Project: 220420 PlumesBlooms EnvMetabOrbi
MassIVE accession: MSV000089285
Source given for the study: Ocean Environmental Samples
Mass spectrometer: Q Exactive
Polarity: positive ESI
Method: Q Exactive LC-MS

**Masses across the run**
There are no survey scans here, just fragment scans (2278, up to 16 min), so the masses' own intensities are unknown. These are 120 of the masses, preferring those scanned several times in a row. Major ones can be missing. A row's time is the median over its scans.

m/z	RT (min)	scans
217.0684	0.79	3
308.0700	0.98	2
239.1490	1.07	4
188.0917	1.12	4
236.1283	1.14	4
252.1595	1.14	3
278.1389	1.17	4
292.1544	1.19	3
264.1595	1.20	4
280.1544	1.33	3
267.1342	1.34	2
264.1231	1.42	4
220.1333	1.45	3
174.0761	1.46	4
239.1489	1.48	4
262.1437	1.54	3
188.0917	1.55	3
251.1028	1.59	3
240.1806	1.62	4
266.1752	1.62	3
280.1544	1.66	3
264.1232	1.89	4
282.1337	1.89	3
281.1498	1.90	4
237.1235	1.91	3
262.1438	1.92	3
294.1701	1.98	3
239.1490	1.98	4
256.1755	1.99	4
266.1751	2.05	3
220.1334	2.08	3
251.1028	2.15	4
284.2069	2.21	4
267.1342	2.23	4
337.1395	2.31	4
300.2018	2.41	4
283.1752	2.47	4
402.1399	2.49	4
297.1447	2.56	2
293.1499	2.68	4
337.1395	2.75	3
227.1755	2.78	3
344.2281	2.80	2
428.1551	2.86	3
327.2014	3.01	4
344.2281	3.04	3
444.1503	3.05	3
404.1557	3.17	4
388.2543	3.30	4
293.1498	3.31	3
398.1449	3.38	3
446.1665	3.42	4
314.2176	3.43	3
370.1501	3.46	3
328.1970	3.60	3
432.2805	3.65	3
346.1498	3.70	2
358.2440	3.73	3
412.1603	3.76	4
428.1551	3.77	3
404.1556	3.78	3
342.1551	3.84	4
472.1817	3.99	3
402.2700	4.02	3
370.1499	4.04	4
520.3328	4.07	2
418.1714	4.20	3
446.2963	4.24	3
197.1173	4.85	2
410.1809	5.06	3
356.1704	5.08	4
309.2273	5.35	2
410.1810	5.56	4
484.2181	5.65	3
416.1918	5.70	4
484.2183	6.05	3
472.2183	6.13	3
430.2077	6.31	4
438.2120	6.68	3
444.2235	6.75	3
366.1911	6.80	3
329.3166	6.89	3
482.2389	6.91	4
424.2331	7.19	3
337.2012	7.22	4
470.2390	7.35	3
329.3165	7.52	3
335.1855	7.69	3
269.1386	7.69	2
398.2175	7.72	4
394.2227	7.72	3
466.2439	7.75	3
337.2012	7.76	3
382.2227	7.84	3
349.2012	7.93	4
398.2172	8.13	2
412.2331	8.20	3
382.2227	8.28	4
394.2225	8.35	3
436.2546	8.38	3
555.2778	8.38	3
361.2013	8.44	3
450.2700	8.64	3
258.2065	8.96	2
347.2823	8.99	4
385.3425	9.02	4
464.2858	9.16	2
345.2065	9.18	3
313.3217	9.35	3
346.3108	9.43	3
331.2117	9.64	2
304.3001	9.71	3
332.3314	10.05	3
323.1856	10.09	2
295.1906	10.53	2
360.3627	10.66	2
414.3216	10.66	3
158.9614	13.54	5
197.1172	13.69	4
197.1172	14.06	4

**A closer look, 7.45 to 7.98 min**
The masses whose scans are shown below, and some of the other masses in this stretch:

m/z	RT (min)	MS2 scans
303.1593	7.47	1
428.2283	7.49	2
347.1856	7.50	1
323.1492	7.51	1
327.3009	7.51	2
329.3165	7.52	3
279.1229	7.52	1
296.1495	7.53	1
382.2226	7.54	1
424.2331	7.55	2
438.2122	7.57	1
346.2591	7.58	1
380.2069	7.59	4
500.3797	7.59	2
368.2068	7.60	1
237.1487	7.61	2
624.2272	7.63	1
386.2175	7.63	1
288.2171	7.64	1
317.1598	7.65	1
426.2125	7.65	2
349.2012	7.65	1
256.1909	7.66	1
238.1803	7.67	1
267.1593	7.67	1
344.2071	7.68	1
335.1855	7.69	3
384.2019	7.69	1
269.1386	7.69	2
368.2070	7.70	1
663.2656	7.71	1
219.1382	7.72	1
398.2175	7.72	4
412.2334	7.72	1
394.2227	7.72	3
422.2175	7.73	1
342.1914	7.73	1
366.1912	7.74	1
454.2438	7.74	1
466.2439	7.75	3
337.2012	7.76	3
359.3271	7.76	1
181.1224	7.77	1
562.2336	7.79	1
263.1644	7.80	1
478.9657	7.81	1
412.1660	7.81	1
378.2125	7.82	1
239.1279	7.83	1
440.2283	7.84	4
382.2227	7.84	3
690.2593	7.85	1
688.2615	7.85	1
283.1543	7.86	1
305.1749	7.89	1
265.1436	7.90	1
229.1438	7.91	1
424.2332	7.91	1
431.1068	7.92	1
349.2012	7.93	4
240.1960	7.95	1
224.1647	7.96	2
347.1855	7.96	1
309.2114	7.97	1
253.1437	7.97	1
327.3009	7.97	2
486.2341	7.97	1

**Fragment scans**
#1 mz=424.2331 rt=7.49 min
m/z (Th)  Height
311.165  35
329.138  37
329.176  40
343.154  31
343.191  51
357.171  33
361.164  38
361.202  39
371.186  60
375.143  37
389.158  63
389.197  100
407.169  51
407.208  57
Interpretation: Likely formula C22H30O7 ([M+NH4]+, ion C22H34NO7+).
Assigned peaks: 311.165: C20H23O3+; 329.138: C19H21O5+; 329.176: C20H25O4+; 343.154: C20H23O5+; 343.191: C21H27O4+; 357.171: C21H25O5+; 361.164: C20H25O6+; 361.202: C21H29O5+; 371.186: C22H27O5+; 389.197: C22H29O6+; 407.208: C22H31O7+

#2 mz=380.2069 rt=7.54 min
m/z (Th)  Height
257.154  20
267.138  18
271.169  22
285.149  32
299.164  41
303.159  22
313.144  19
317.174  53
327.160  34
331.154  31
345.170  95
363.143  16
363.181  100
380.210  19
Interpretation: Likely formula C20H26O6 ([M+NH4]+, ion C20H30NO6+).
Assigned peaks: 257.154: C17H21O2+; 267.138: C18H19O2+; 271.169: C18H23O2+; 285.149: C18H21O3+; 299.164: C19H23O3+; 303.159: C18H23O4+; 313.144: C19H21O4+; 317.174: C19H25O4+; 327.160: C20H23O4+; 331.154: C19H23O5+; 345.170: C20H25O5+; 363.181: C20H27O6+; 380.210: C20H30NO6+ (precursor)

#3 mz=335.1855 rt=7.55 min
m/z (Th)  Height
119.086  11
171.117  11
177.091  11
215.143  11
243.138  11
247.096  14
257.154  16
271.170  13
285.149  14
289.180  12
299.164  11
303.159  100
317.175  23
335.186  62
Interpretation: The ion is C19H27O5+.
Assigned peaks: 119.086: C9H11+; 171.117: C13H15+; 177.091: C11H13O2+; 215.143: C15H19O+; 243.138: C16H19O2+; 247.096: C14H15O4+; 257.154: C17H21O2+; 271.170: C18H23O2+; 285.149: C18H21O3+; 289.180: C18H25O3+; 299.164: C19H23O3+; 303.159: C18H23O4+; 317.175: C19H25O4+; 335.186: C19H27O5+ (precursor)

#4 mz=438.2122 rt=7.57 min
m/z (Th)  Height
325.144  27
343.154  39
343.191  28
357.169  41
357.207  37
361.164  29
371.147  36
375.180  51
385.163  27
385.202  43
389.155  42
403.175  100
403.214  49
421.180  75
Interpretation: Likely formula C22H28O8 ([M+NH4]+, ion C22H32NO8+).
Assigned peaks: 325.144: C20H21O4+; 343.154: C20H23O5+; 343.191: C21H27O4+; 357.169: C21H25O5+; 361.164: C20H25O6+; 375.180: C21H27O6+; 403.175: C22H27O7+

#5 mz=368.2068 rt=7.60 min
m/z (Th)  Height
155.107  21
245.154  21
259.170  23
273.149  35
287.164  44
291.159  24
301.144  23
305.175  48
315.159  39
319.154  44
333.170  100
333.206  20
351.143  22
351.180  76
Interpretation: Likely formula C19H26O6 ([M+NH4]+, ion C19H30NO6+).
Assigned peaks: 155.107: C9H15O2+; 245.154: C16H21O2+; 259.170: C17H23O2+; 273.149: C17H21O3+; 287.164: C18H23O3+; 291.159: C17H23O4+; 301.144: C18H21O4+; 305.175: C18H25O4+; 315.159: C19H23O4+; 319.154: C18H23O5+; 333.170: C19H25O5+; 351.180: C19H27O6+

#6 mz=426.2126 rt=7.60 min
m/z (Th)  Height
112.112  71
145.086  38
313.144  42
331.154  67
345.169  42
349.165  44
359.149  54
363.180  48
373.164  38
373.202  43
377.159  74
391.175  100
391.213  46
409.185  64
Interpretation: The ion is C21H32NO8+.
Assigned peaks: 145.086: C7H13O3+; 313.144: C19H21O4+; 331.154: C19H23O5+; 345.169: C20H25O5+; 349.165: C19H25O6+; 359.149: C20H23O6+; 363.180: C20H27O6+; 373.164: C21H25O6+; 377.159: C20H25O7+; 391.175: C21H27O7+; 409.185: C21H29O8+

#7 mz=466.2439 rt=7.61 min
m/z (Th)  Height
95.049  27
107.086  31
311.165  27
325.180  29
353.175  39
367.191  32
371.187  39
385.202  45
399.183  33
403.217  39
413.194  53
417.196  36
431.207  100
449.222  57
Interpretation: Likely formula C24H32O8 ([M+NH4]+, ion C24H36NO8+).
Assigned peaks: 95.049: C6H7O+; 107.086: C8H11+; 325.180: C21H25O3+; 353.175: C22H25O4+; 367.191: C23H27O4+; 385.202: C23H29O5+; 431.207: C24H31O7+

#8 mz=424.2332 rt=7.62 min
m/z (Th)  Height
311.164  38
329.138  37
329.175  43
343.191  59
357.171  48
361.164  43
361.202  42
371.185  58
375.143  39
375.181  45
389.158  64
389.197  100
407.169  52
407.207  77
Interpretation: Likely formula C22H30O7 ([M+NH4]+, ion C22H34NO7+).
Assigned peaks: 311.164: C20H23O3+; 329.138: C19H21O5+; 329.175: C20H25O4+; 343.191: C21H27O4+; 357.171: C21H25O5+; 361.164: C20H25O6+; 361.202: C21H29O5+; 371.185: C22H27O5+; 375.181: C21H27O6+; 389.197: C22H29O6+; 407.207: C22H31O7+

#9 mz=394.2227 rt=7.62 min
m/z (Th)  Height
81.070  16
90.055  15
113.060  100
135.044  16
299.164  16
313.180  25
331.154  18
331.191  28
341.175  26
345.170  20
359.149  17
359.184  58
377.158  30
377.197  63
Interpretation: Likely formula C21H28O6 ([M+NH4]+, ion C21H32NO6+).
Assigned peaks: 81.070: C6H9+; 113.060: C6H9O2+; 135.044: C8H7O2+; 299.164: C19H23O3+; 313.180: C20H25O3+; 331.154: C19H23O5+; 331.191: C20H27O4+; 341.175: C21H25O4+; 345.170: C20H25O5+; 377.197: C21H29O6+

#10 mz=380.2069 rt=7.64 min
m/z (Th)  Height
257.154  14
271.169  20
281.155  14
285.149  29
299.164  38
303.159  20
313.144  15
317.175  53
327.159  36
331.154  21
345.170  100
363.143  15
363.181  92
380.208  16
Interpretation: Likely formula C20H26O6 ([M+NH4]+, ion C20H30NO6+).
Assigned peaks: 257.154: C17H21O2+; 271.169: C18H23O2+; 281.155: C19H21O2+; 285.149: C18H21O3+; 299.164: C19H23O3+; 303.159: C18H23O4+; 313.144: C19H21O4+; 317.175: C19H25O4+; 327.159: C20H23O4+; 331.154: C19H23O5+; 345.170: C20H25O5+; 363.181: C20H27O6+; 380.208: C20H30NO6+ (precursor)

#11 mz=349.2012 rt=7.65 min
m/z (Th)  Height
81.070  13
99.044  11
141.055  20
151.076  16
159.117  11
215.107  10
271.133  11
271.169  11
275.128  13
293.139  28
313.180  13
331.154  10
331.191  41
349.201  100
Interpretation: The ion is C20H29O5+.
Assigned peaks: 81.070: C6H9+; 99.044: C5H7O2+; 141.055: C7H9O3+; 151.076: C9H11O2+; 159.117: C12H15+; 215.107: C14H15O2+; 271.133: C17H19O3+; 271.169: C18H23O2+; 275.128: C16H19O4+; 293.139: C16H21O5+; 313.180: C20H25O3+; 331.191: C20H27O4+; 349.201: C20H29O5+ (precursor)

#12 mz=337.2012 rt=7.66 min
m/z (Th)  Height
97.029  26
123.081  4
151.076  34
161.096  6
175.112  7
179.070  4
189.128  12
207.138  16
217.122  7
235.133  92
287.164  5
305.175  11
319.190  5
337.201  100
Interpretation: Likely formula C19H28O5 ([M+H]+, ion C19H29O5+).
Assigned peaks: 97.029: C5H5O2+; 123.081: C8H11O+; 151.076: C9H11O2+; 161.096: C11H13O+; 175.112: C12H15O+; 179.070: C10H11O3+; 189.128: C13H17O+; 207.138: C13H19O2+; 217.122: C14H17O2+; 235.133: C14H19O3+; 287.164: C18H23O3+; 305.175: C18H25O4+; 319.190: C19H27O4+; 337.201: C19H29O5+ (precursor)

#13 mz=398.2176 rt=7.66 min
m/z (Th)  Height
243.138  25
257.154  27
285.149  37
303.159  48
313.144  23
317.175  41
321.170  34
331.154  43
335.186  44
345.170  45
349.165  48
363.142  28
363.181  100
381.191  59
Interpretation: Likely formula C20H28O7 ([M+NH4]+, ion C20H32NO7+).
Assigned peaks: 257.154: C17H21O2+; 285.149: C18H21O3+; 303.159: C18H23O4+; 313.144: C19H21O4+; 317.175: C19H25O4+; 321.170: C18H25O5+; 331.154: C19H23O5+; 335.186: C19H27O5+; 345.170: C20H25O5+; 349.165: C19H25O6+; 363.181: C20H27O6+; 381.191: C20H29O7+

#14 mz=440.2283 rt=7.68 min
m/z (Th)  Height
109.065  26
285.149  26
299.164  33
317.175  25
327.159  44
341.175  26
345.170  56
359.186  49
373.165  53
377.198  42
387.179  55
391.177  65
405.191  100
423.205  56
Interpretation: Likely formula C22H30O8 ([M+NH4]+, ion C22H34NO8+).
Assigned peaks: 109.065: C7H9O+; 299.164: C19H23O3+; 317.175: C19H25O4+; 327.159: C20H23O4+; 341.175: C21H25O4+; 345.170: C20H25O5+; 359.186: C21H27O5+; 373.165: C21H25O6+; 387.179: C22H27O6+; 405.191: C22H29O7+

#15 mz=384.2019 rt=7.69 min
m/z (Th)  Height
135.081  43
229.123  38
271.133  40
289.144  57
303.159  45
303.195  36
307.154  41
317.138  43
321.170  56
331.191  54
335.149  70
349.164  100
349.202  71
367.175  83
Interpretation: Likely formula C19H26O7 ([M+NH4]+, ion C19H30NO7+).
Assigned peaks: 135.081: C9H11O+; 271.133: C17H19O3+; 289.144: C17H21O4+; 303.159: C18H23O4+; 307.154: C17H23O5+; 317.138: C18H21O5+; 321.170: C18H25O5+; 335.149: C18H23O6+; 349.164: C19H25O6+; 367.175: C19H27O7+

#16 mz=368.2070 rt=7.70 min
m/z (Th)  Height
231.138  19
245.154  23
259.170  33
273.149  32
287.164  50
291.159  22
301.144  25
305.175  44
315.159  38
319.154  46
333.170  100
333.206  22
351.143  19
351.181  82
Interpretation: Likely formula C19H26O6 ([M+NH4]+, ion C19H30NO6+).
Assigned peaks: 231.138: C15H19O2+; 245.154: C16H21O2+; 259.170: C17H23O2+; 273.149: C17H21O3+; 287.164: C18H23O3+; 291.159: C17H23O4+; 301.144: C18H21O4+; 305.175: C18H25O4+; 315.159: C19H23O4+; 319.154: C18H23O5+; 333.170: C19H25O5+; 351.181: C19H27O6+

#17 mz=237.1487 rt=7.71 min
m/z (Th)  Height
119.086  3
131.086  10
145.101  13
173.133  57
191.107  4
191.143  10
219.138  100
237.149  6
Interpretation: Likely formula C14H20O3 ([M+H]+, ion C14H21O3+).
Assigned peaks: 131.086: C10H11+; 145.101: C11H13+; 173.133: C13H17+; 191.143: C13H19O+; 219.138: C14H19O2+; 237.149: C14H21O3+ (precursor)

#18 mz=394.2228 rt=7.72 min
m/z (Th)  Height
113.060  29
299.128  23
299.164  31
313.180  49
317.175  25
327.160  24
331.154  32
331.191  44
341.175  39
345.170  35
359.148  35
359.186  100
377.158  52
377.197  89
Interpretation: Likely formula C21H28O6 ([M+NH4]+, ion C21H32NO6+).
Assigned peaks: 113.060: C6H9O2+; 299.128: C18H19O4+; 299.164: C19H23O3+; 313.180: C20H25O3+; 317.175: C19H25O4+; 327.160: C20H23O4+; 331.154: C19H23O5+; 331.191: C20H27O4+; 341.175: C21H25O4+; 345.170: C20H25O5+; 359.186: C21H27O5+; 377.197: C21H29O6+

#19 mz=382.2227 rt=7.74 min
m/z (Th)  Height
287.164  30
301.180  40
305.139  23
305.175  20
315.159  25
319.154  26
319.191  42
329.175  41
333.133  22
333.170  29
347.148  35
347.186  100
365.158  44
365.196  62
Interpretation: Likely formula C20H28O6 ([M+NH4]+, ion C20H32NO6+).
Assigned peaks: 287.164: C18H23O3+; 301.180: C19H25O3+; 305.139: C17H21O5+; 305.175: C18H25O4+; 315.159: C19H23O4+; 319.154: C18H23O5+; 319.191: C19H27O4+; 329.175: C20H25O4+; 333.170: C19H25O5+; 347.186: C20H27O5+; 365.196: C20H29O6+

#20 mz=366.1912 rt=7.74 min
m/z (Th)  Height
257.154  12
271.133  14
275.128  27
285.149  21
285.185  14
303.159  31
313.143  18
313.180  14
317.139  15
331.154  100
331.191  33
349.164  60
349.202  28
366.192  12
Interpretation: Likely formula C19H24O6 ([M+NH4]+, ion C19H28NO6+).
Assigned peaks: 257.154: C17H21O2+; 271.133: C17H19O3+; 275.128: C16H19O4+; 285.149: C18H21O3+; 303.159: C18H23O4+; 313.143: C19H21O4+; 317.139: C18H21O5+; 331.154: C19H23O5+; 349.164: C19H25O6+; 366.192: C19H28NO6+ (precursor)

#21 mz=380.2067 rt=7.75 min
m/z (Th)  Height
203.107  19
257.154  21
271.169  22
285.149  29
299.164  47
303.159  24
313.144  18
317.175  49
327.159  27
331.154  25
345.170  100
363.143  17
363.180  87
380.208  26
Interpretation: Likely formula C20H26O6 ([M+NH4]+, ion C20H30NO6+).
Assigned peaks: 203.107: C13H15O2+; 257.154: C17H21O2+; 271.169: C18H23O2+; 285.149: C18H21O3+; 299.164: C19H23O3+; 303.159: C18H23O4+; 313.144: C19H21O4+; 317.175: C19H25O4+; 327.159: C20H23O4+; 331.154: C19H23O5+; 345.170: C20H25O5+; 363.180: C20H27O6+; 380.208: C20H30NO6+ (precursor)

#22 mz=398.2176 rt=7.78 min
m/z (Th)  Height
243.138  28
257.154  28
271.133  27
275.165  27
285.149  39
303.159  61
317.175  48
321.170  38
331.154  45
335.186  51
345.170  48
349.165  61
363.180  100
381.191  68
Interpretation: Likely formula C20H28O7 ([M+NH4]+, ion C20H32NO7+).
Assigned peaks: 257.154: C17H21O2+; 271.133: C17H19O3+; 275.165: C17H23O3+; 285.149: C18H21O3+; 303.159: C18H23O4+; 317.175: C19H25O4+; 321.170: C18H25O5+; 331.154: C19H23O5+; 335.186: C19H27O5+; 345.170: C20H25O5+; 349.165: C19H25O6+; 363.180: C20H27O6+; 381.191: C20H29O7+

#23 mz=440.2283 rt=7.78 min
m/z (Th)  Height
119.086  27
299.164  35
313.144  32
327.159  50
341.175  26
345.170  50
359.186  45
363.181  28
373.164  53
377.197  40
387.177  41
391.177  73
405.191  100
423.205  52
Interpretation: The ion is C22H34NO8+.
Assigned peaks: 119.086: C9H11+; 299.164: C19H23O3+; 313.144: C19H21O4+; 327.159: C20H23O4+; 341.175: C21H25O4+; 345.170: C20H25O5+; 359.186: C21H27O5+; 363.181: C20H27O6+; 373.164: C21H25O6+; 377.197: C21H29O6+; 391.177: C21H27O7+; 405.191: C22H29O7+

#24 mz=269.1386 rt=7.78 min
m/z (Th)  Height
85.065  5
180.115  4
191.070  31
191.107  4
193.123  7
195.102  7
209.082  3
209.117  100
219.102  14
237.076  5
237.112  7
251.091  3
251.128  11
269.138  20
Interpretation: The ion is C14H21O5+.
Assigned peaks: 85.065: C5H9O+; 191.070: C11H11O3+; 193.123: C12H17O2+; 195.102: C11H15O3+; 209.117: C12H17O3+; 219.102: C13H15O3+; 237.112: C13H17O4+; 251.128: C14H19O4+; 269.138: C14H21O5+ (precursor)

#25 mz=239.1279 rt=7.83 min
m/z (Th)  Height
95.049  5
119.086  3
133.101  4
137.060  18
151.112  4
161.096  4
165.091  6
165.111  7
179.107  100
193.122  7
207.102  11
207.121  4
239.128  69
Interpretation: Likely formula C13H18O4 ([M+H]+, ion C13H19O4+).
Assigned peaks: 95.049: C6H7O+; 137.060: C8H9O2+; 151.112: C10H15O+; 165.091: C10H13O2+; 179.107: C11H15O2+; 193.122: C12H17O2+; 207.102: C12H15O3+; 239.128: C13H19O4+ (precursor)

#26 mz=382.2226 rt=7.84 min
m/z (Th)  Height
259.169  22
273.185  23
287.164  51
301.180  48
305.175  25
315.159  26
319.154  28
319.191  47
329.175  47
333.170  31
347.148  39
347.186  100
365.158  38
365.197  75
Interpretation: Likely formula C20H28O6 ([M+NH4]+, ion C20H32NO6+).
Assigned peaks: 259.169: C17H23O2+; 273.185: C18H25O2+; 287.164: C18H23O3+; 301.180: C19H25O3+; 305.175: C18H25O4+; 315.159: C19H23O4+; 319.154: C18H23O5+; 319.191: C19H27O4+; 329.175: C20H25O4+; 333.170: C19H25O5+; 347.186: C20H27O5+; 365.197: C20H29O6+

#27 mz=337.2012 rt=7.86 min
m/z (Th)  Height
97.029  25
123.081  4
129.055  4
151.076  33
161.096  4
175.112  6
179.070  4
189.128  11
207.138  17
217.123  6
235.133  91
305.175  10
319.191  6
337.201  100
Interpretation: Likely formula C19H28O5 ([M+H]+, ion C19H29O5+).
Assigned peaks: 97.029: C5H5O2+; 123.081: C8H11O+; 129.055: C6H9O3+; 151.076: C9H11O2+; 161.096: C11H13O+; 175.112: C12H15O+; 179.070: C10H11O3+; 189.128: C13H17O+; 207.138: C13H19O2+; 217.123: C14H17O2+; 235.133: C14H19O3+; 305.175: C18H25O4+; 319.191: C19H27O4+; 337.201: C19H29O5+ (precursor)

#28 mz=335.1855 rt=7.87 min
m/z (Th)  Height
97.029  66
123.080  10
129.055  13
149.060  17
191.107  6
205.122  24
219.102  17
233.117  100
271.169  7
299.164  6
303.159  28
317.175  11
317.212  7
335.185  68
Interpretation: The ion is C19H27O5+.
Assigned peaks: 97.029: C5H5O2+; 123.080: C8H11O+; 129.055: C6H9O3+; 149.060: C9H9O2+; 191.107: C12H15O2+; 205.122: C13H17O2+; 219.102: C13H15O3+; 233.117: C14H17O3+; 271.169: C18H23O2+; 299.164: C19H23O3+; 303.159: C18H23O4+; 317.175: C19H25O4+; 335.185: C19H27O5+ (precursor)

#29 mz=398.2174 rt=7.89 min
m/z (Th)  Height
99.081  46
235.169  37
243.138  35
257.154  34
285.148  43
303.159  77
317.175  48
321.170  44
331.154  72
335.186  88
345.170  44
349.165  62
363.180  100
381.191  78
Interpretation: Likely formula C20H28O7 ([M+NH4]+, ion C20H32NO7+).
Assigned peaks: 99.081: C6H11O+; 235.169: C15H23O2+; 257.154: C17H21O2+; 285.148: C18H21O3+; 303.159: C18H23O4+; 317.175: C19H25O4+; 321.170: C18H25O5+; 331.154: C19H23O5+; 335.186: C19H27O5+; 345.170: C20H25O5+; 349.165: C19H25O6+; 363.180: C20H27O6+; 381.191: C20H29O7+

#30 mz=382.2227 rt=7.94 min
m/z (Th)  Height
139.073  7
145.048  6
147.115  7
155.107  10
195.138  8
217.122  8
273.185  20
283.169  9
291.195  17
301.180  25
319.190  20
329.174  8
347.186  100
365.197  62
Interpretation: Likely formula C20H28O6 ([M+NH4]+, ion C20H32NO6+).
Assigned peaks: 155.107: C9H15O2+; 195.138: C12H19O2+; 217.122: C14H17O2+; 273.185: C18H25O2+; 283.169: C19H23O2+; 291.195: C18H27O3+; 301.180: C19H25O3+; 319.190: C19H27O4+; 329.174: C20H25O4+; 347.186: C20H27O5+; 365.197: C20H29O6+

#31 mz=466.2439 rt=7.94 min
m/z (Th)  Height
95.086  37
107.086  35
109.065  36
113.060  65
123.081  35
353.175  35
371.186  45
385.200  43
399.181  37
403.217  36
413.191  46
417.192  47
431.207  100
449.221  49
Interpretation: Likely formula C24H32O8 ([M+NH4]+, ion C24H36NO8+).
Assigned peaks: 95.086: C7H11+; 107.086: C8H11+; 109.065: C7H9O+; 113.060: C6H9O2+; 123.081: C8H11O+; 353.175: C22H25O4+; 371.186: C22H27O5+; 399.181: C23H27O6+; 417.192: C23H29O7+; 431.207: C24H31O7+

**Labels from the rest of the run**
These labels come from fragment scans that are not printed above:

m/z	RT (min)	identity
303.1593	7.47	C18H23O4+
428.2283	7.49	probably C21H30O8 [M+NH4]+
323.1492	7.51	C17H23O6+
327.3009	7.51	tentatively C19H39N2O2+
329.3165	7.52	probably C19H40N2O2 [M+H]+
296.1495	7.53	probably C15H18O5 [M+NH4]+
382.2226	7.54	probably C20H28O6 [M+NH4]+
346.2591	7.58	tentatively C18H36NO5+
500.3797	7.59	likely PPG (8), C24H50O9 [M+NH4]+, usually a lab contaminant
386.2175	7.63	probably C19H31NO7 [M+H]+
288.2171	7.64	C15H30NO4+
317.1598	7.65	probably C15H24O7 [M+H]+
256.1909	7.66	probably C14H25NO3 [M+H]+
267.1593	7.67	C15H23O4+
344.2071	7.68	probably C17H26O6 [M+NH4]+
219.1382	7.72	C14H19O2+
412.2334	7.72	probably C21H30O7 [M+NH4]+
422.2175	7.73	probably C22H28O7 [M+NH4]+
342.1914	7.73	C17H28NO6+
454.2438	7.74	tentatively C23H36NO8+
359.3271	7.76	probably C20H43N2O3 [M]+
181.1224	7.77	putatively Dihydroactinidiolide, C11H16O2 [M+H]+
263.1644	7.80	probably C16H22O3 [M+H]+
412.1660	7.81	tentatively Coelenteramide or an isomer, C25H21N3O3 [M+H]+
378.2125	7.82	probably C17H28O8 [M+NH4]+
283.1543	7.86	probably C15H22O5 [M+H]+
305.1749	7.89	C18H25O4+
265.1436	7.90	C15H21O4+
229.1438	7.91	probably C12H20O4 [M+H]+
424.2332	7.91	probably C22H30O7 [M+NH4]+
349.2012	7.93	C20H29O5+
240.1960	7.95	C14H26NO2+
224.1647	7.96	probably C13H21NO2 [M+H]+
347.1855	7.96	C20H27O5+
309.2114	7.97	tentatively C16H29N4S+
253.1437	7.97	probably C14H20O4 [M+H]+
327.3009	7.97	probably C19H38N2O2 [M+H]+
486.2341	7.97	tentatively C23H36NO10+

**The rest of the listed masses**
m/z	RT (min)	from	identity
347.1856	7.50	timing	probably [M+H-H2O]+ of the molecule that gives 382.2226 (C20H28O6)
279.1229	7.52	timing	probably [M+H]+ of the molecule that gives 296.1495 (C15H18O5)
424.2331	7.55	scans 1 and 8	probably C22H30O7 [M+NH4]+
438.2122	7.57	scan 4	probably C22H28O8 [M+NH4]+
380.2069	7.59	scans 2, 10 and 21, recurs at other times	probably C20H26O6 [M+NH4]+ (perhaps background, or a peak's tail)
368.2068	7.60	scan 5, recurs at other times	probably C19H26O6 [M+NH4]+ (perhaps background, or a peak's tail)
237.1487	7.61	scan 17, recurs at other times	probably C14H20O3 [M+H]+ (perhaps background, or a peak's tail)
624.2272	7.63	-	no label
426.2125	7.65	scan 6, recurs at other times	C21H32NO8+ (perhaps background, or a peak's tail)
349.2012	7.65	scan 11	C20H29O5+
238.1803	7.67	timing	probably [M+H-H2O]+ of the molecule that gives 256.1909 (C14H25NO3)
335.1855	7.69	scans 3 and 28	C19H27O5+
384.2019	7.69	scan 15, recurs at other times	probably C19H26O7 [M+NH4]+ (perhaps background, or a peak's tail)
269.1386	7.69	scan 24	C14H21O5+
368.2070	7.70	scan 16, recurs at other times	probably C19H26O6 [M+NH4]+ (perhaps background, or a peak's tail)
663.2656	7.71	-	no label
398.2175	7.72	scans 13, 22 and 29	probably C20H28O7 [M+NH4]+
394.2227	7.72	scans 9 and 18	probably C21H28O6 [M+NH4]+
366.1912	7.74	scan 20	probably C19H24O6 [M+NH4]+
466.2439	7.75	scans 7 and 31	probably C24H32O8 [M+NH4]+
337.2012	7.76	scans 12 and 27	probably C19H28O5 [M+H]+
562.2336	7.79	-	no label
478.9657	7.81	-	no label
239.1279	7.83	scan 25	probably C13H18O4 [M+H]+
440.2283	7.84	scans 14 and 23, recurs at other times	probably C22H30O8 [M+NH4]+ (perhaps background, or a peak's tail)
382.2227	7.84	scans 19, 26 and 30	probably C20H28O6 [M+NH4]+
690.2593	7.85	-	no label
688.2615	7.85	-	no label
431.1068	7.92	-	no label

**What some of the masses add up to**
- At 7.53 min, 2 masses probably come from one molecule, C15H18O5: 296.1495 [M+NH4]+ and 279.1229 [M+H]+.
- At 7.54 min, 2 masses probably come from one molecule, C20H28O6: 382.2226 [M+NH4]+ and 347.1856 [M+H-H2O]+.
- At 7.66 min, 2 masses probably come from one molecule, C14H25NO3: 256.1909 [M+H]+ and 238.1803 [M+H-H2O]+.